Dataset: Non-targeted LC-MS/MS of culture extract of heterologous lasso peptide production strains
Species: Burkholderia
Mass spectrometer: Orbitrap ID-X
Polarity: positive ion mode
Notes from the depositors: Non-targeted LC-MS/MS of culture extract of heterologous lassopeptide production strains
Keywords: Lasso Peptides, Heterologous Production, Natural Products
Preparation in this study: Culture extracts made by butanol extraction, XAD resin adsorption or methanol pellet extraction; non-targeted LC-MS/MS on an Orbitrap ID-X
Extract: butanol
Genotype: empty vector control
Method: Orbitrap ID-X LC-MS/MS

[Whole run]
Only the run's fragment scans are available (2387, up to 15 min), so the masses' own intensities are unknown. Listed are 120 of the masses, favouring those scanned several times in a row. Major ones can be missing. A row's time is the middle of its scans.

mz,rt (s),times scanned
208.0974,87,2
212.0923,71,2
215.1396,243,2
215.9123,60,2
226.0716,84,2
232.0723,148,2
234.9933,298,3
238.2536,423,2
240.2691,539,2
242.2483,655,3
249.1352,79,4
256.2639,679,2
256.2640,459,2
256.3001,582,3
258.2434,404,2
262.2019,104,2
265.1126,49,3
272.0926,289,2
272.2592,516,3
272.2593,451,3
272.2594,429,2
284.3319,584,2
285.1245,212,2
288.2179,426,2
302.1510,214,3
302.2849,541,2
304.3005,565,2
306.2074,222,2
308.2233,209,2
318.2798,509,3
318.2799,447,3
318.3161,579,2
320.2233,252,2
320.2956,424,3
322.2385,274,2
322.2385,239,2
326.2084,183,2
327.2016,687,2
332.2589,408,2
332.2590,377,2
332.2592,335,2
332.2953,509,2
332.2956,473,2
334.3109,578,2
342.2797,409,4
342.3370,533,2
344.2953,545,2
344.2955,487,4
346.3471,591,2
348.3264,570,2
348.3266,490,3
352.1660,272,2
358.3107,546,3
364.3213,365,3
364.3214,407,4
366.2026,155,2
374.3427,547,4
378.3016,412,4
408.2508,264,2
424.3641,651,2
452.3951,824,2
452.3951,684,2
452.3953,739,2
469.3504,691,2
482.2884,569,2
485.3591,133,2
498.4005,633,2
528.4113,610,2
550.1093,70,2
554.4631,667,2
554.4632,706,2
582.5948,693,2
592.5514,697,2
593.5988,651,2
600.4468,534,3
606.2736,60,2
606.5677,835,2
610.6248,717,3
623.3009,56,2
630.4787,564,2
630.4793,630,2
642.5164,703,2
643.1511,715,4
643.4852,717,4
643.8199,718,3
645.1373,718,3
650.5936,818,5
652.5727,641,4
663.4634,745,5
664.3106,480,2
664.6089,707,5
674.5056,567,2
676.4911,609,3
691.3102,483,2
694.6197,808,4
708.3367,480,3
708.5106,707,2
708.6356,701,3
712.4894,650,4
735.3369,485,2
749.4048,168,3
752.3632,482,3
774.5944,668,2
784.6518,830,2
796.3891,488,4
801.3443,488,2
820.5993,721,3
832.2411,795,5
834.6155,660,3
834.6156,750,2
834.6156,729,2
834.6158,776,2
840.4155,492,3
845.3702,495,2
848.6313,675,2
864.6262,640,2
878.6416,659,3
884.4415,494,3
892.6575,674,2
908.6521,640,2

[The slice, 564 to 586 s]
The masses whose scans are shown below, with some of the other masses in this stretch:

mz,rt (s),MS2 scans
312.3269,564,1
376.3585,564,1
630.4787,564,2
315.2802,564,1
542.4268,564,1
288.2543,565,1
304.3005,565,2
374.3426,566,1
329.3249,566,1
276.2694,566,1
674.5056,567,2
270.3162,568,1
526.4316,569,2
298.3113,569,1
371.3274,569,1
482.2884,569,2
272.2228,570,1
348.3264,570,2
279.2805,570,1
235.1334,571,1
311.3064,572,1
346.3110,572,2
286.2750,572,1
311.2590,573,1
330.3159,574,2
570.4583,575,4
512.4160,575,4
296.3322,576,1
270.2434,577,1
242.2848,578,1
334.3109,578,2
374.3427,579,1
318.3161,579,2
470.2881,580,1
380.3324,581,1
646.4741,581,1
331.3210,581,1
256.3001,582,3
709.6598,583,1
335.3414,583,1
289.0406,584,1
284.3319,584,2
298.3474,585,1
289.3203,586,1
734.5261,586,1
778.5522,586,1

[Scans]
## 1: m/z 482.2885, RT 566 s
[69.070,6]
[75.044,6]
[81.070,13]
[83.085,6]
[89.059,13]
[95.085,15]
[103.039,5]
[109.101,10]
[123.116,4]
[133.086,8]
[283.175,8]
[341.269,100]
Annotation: Composition C22H45NO8P+; not identified further. Confidence 1.00.
Fragment ions: 341.269: C20H37O4+ loss of C2H8NO4P; 133.086: C6H13O3+; 123.116: C9H15+; 109.101: C8H13+; 103.039: C4H7O3+; 95.085: C7H11+; 89.059: C4H9O2+; 83.085: C6H11+; 81.070: C6H9+; 75.044: C3H7O2+; 69.070: C5H9+

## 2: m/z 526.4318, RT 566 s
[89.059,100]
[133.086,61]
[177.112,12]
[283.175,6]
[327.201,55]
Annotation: C27H60NO8+; most likely C27H56O8 as [M+NH4]+. No structure assigned. Confidence 0.99.
Fragment ions: 327.201: C14H31O8+ loss of C13H29N; 283.175: C12H27O7+
Ranked candidates for C27H56O8 [M+NH4]+: CCCCCCCCCCCCCOCCOCCOCCOCCOCCOCCOCCO, p=0.19; CCCCCCCCCCCC(C)OCCOCCOCCOCCOCCOCCOCCO (in silico), p=0.10; other, p=0.71

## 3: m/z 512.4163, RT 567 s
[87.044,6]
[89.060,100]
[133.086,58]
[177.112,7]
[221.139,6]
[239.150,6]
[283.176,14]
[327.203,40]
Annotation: C26H58NO8+; most likely C26H54O8 as [M+NH4]+. No structure assigned. Confidence 0.96.
Fragment ions: 239.150: C10H23O6+; 221.139: C10H21O5+; 177.112: C8H17O4+; 133.086: C6H13O3+; 89.060: C4H9O2+; 87.044: C4H7O2+

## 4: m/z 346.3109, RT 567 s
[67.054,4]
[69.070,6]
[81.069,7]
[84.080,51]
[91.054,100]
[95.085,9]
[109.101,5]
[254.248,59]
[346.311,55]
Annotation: C23H40NO+; most likely C23H40NO as [M]+. No structure assigned. Confidence 0.85. Likely class: Benzene and substituted derivatives.
Fragment ions: 346.311: precursor; 254.248: C16H32NO+ loss of C7H8; 109.101: C8H13+; 95.085: C7H11+; 91.054: C7H7+; 84.080: C5H10N+; 81.069: C6H9+; 69.070: C5H9+; 67.054: C5H7+
Ranked candidates for C23H40NO [M]+: CC(=O)CCCCCCCCCCCC[N+](C)(C)Cc1ccccc1, p=0.06; CCCCCCCCCCCC(=O)CC[N+](C)(C)Cc1ccccc1 (in silico), p=0.04; CCCCCCCCC(=O)CCCCC[N+](C)(C)Cc1ccccc1 (in silico), p=0.03; other, p=0.87

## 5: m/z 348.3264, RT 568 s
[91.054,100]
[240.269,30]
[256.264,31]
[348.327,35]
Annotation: Composition C23H42NO+; not identified further. Confidence 1.00.
Fragment ions: 348.327: precursor; 256.264: C16H34NO+ loss of C7H8; 240.269: C16H34N+ loss of C7H8O; 91.054: C7H7+

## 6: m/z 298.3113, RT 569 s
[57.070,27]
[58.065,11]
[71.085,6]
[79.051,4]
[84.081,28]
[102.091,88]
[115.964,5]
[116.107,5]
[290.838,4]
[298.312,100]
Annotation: Composition C19H40NO+; not identified further. Confidence 1.00.
Fragment ions: 298.312: precursor; 116.107: C6H14NO+ loss of C13H26; 102.091: C5H12NO+ loss of C14H28; 84.081: C5H10N+; 71.085: C5H11+; 58.065: C3H8N+; 57.070: C4H9+

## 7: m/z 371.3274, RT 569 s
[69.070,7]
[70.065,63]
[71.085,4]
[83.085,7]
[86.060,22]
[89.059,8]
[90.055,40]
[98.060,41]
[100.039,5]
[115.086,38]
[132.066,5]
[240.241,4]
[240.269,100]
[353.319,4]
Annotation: Composition C21H43N2O3+; not identified further. Confidence 1.00.
Fragment ions: 240.269: C16H34N+ loss of C5H9NO3; 132.066: C5H10NO3+; 115.086: C5H11N2O+; 100.039: C4H6NO2+; 98.060: C5H8NO+; 90.055: C3H8NO2+; 86.060: C4H8NO+; 83.085: C6H11+; 71.085: C5H11+; 70.065: C4H8N+; 69.070: C5H9+

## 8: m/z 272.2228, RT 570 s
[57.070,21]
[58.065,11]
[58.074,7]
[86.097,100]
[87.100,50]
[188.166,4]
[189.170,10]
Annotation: C15H30NO3+; most likely C15H29NO3 as [M+H]+. No structure assigned. Confidence 0.86. Likely class: Carboxylic acids and derivatives.
Fragment ions: 86.097: C5H12N+ loss of C10H18O3; 58.065: C3H8N+; 57.070: C4H9+

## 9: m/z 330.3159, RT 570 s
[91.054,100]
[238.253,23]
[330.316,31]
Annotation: Composition C23H40N+; not identified further. Confidence 1.00.
Fragment ions: 330.316: precursor; 238.253: C16H32N+ loss of C7H8; 91.054: C7H7+

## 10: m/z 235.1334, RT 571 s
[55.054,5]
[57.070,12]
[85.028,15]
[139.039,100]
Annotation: Composition C14H19O3+; not identified further. Confidence 1.00.
Fragment ions: 139.039: C7H7O3+ loss of C7H12; 85.028: C4H5O2+ loss of C10H14O; 57.070: C4H9+ loss of C10H10O3; 55.054: C4H7+ loss of C10H12O3

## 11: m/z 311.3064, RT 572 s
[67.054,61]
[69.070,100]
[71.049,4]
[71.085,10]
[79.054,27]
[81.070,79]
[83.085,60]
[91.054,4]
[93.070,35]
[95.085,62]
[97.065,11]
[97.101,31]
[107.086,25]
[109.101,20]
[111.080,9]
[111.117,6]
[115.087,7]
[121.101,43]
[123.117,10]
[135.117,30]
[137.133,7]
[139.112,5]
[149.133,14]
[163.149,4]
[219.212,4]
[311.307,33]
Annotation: Composition C19H39N2O+; not identified further. Confidence 0.99.
Fragment ions: 311.307: precursor; 163.149: C12H19+; 149.133: C11H17+; 139.112: C9H15O+ loss of C10H24N2; 137.133: C10H17+ loss of C9H22N2O; 135.117: C10H15+; 123.117: C9H15+ loss of C10H24N2O; 121.101: C9H13+; 115.087: C5H11N2O+ loss of C14H28; 111.117: C8H15+; 111.080: C7H11O+; 109.101: C8H13+; 107.086: C8H11+; 97.101: C7H13+; 97.065: C6H9O+; 95.085: C7H11+; 93.070: C7H9+; 91.054: C7H7+; 83.085: C6H11+; 81.070: C6H9+; 79.054: C6H7+; 71.085: C5H11+; 71.049: C4H7O+; 69.070: C5H9+; 67.054: C5H7+

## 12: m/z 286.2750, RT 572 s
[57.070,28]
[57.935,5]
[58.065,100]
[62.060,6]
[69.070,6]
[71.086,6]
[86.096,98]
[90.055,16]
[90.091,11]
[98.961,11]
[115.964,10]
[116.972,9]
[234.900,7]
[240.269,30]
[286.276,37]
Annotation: C17H36NO2+; most likely C17H35NO2 as [M+H]+. No structure assigned. Confidence 0.86.
Fragment ions: 286.276: precursor; 240.269: C16H34N+ loss of CH2O2; 90.091: C4H12NO+ loss of C13H24O; 90.055: C3H8NO2+ loss of C14H28; 86.096: C5H12N+; 71.086: C5H11+; 69.070: C5H9+; 62.060: C2H8NO+; 58.065: C3H8N+; 57.070: C4H9+

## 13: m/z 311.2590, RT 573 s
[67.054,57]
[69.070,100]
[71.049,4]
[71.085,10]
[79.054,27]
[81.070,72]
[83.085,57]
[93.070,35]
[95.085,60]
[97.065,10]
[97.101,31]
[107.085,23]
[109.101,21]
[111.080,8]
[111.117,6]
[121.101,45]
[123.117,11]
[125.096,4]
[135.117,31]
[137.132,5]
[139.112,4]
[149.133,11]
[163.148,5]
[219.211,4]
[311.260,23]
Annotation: Tentative composition C19H35O3+. Confidence 0.80.
Fragment ions: 311.260: precursor; 219.211: C16H27+ loss of C3H8O3; 163.148: C12H19+ loss of C7H16O3; 149.133: C11H17+ loss of C8H18O3; 139.112: C9H15O+ loss of C10H20O2; 137.132: C10H17+ loss of C9H18O3; 135.117: C10H15+ loss of C9H20O3; 125.096: C8H13O+ loss of C11H22O2; 123.117: C9H15+ loss of C10H20O3; 121.101: C9H13+ loss of C10H22O3; 111.117: C8H15+; 111.080: C7H11O+; 109.101: C8H13+; 107.085: C8H11+; 97.101: C7H13+; 97.065: C6H9O+; 95.085: C7H11+; 93.070: C7H9+; 83.085: C6H11+; 81.070: C6H9+; 79.054: C6H7+; 71.085: C5H11+; 71.049: C4H7O+; 69.070: C5H9+; 67.054: C5H7+

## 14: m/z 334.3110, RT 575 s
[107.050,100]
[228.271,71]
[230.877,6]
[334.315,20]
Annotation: Composition C22H40NO+; not identified further. Confidence 0.96.
Fragment ions: 107.050: C7H7O+

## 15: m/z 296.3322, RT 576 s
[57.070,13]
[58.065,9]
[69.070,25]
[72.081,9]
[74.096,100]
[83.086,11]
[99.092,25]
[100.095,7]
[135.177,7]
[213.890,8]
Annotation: Composition C20H42N+; not identified further. Confidence 0.94.
Fragment ions: 83.086: C6H11+; 74.096: C4H12N+; 72.081: C4H10N+; 69.070: C5H9+; 58.065: C3H8N+; 57.070: C4H9+

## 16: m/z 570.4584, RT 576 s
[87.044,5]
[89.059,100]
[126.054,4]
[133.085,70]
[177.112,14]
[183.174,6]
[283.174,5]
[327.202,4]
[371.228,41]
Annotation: C29H64NO9+; most likely C29H60O9 as [M+NH4]+. No structure assigned. Confidence 0.95.
Fragment ions: 371.228: C16H35O9+ loss of C13H29N; 327.202: C14H31O8+; 283.174: C12H27O7+; 183.174: C12H23O+; 177.112: C8H17O4+; 133.085: C6H13O3+; 89.059: C4H9O2+; 87.044: C4H7O2+
Ranked candidates for C29H60O9 [M+NH4]+: CCCCCCCCCCCC(C)OCCOCCOCCOCCOCCOCCOCCOCCO, p=0.26; CCCCCCCCCCCCCOCCOCCOCCOCCOCCOCCOCCOCCO, p=0.14; CCCCCCCCCCC(CC)OCCOCCOCCOCCOCCOCCOCCOCCO (in silico), p=0.04; CCCCCCC(CCCCCC)OCCOCCOCCOCCOCCOCCOCCOCCO (in silico), p=0.03; other, p=0.53

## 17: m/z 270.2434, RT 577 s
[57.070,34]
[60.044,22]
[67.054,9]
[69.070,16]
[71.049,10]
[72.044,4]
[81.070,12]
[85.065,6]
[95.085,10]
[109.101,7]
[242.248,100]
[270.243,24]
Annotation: C16H32NO2+; most likely C16H31NO2 as [M+H]+. No structure assigned. Confidence 0.86.
Fragment ions: 270.243: precursor; 242.248: C15H32NO+ loss of CO; 109.101: C8H13+ loss of C8H19NO2; 95.085: C7H11+ loss of C9H21NO2; 85.065: C5H9O+ loss of C11H23NO; 81.070: C6H9+ loss of C10H23NO2; 72.044: C3H6NO+ loss of C13H26O; 71.049: C4H7O+ loss of C12H25NO; 69.070: C5H9+; 67.054: C5H7+; 60.044: C2H6NO+; 57.070: C4H9+

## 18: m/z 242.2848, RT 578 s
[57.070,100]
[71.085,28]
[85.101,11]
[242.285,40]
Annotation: Composition C16H36N+; not identified further. Confidence 1.00.
Fragment ions: 242.285: precursor; 85.101: C6H13+ loss of C10H23N; 71.085: C5H11+ loss of C11H25N; 57.070: C4H9+ loss of C12H27N

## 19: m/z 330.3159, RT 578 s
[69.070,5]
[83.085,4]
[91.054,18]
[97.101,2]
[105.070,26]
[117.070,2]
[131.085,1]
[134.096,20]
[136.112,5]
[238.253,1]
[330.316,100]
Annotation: Composition C23H40N+; not identified further. Confidence 1.00.
Fragment ions: 330.316: precursor; 238.253: C16H32N+ loss of C7H8; 136.112: C9H14N+ loss of C14H26; 134.096: C9H12N+ loss of C14H28; 131.085: C10H11+ loss of C13H29N; 117.070: C9H9+; 105.070: C8H9+; 97.101: C7H13+; 91.054: C7H7+; 83.085: C6H11+; 69.070: C5H9+

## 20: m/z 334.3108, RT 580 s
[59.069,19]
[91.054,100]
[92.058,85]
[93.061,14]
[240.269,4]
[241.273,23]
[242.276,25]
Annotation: Composition C22H40NO+; not identified further. Some main peaks are unassigned, so the spectrum may be mixed.

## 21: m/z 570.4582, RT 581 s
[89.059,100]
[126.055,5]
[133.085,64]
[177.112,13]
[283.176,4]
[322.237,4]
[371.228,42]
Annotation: C29H64NO9+; most likely C29H60O9 as [M+NH4]+. No structure assigned. Confidence 0.95.
Fragment ions: 371.228: C16H35O9+ loss of C13H29N; 283.176: C12H27O7+; 177.112: C8H17O4+; 133.085: C6H13O3+; 89.059: C4H9O2+
Ranked candidates for C29H60O9 [M+NH4]+: CCCCCCCCCCCC(C)OCCOCCOCCOCCOCCOCCOCCOCCO, p=0.26; CCCCCCCCCCCCCOCCOCCOCCOCCOCCOCCOCCOCCO, p=0.14; CCCCCCCCCCC(CC)OCCOCCOCCOCCOCCOCCOCCOCCO (in silico), p=0.04; CCCCCCC(CCCCCC)OCCOCCOCCOCCOCCOCCOCCOCCO (in silico), p=0.03; other, p=0.53

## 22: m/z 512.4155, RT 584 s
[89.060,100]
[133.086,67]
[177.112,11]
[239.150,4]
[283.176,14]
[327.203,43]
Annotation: C26H58NO8+; most likely C26H54O8 as [M+NH4]+. No structure assigned. Confidence 0.96.
Fragment ions: 283.176: C12H27O7+; 177.112: C8H17O4+; 133.086: C6H13O3+; 89.060: C4H9O2+

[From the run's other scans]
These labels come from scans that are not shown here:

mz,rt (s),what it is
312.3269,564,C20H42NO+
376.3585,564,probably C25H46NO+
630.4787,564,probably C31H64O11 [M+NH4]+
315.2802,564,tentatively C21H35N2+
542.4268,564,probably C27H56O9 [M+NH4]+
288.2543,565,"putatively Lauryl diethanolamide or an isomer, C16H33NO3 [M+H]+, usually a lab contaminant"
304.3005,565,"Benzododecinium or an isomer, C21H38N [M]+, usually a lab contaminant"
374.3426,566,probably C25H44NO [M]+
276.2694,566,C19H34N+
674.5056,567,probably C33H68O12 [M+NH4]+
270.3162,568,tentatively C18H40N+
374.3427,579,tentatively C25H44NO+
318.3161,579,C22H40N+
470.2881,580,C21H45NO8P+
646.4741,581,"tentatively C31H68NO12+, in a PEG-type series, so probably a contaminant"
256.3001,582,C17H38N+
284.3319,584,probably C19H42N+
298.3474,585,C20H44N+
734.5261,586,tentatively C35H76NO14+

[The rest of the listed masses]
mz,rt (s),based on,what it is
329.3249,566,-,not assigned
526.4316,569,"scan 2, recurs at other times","probably C27H56O8 [M+NH4]+ (perhaps background, or a peak's tail)"
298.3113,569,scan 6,C19H40NO+
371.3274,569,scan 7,C21H43N2O3+
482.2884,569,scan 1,C22H45NO8P+
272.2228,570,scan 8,probably C15H29NO3 [M+H]+
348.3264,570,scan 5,C23H42NO+
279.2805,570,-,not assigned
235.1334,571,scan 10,C14H19O3+
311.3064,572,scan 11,C19H39N2O+
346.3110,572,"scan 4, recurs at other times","probably C23H40NO [M]+ (perhaps background, or a peak's tail)"
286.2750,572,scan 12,probably C17H35NO2 [M+H]+
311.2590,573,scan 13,tentatively C19H35O3+
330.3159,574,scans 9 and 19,C23H40N+
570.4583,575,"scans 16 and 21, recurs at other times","probably C29H60O9 [M+NH4]+ (perhaps background, or a peak's tail)"
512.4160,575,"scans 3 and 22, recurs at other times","probably C26H54O8 [M+NH4]+ (perhaps background, or a peak's tail)"
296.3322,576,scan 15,C20H42N+
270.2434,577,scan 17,probably C16H31NO2 [M+H]+
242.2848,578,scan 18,C16H36N+
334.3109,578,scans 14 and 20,C22H40NO+
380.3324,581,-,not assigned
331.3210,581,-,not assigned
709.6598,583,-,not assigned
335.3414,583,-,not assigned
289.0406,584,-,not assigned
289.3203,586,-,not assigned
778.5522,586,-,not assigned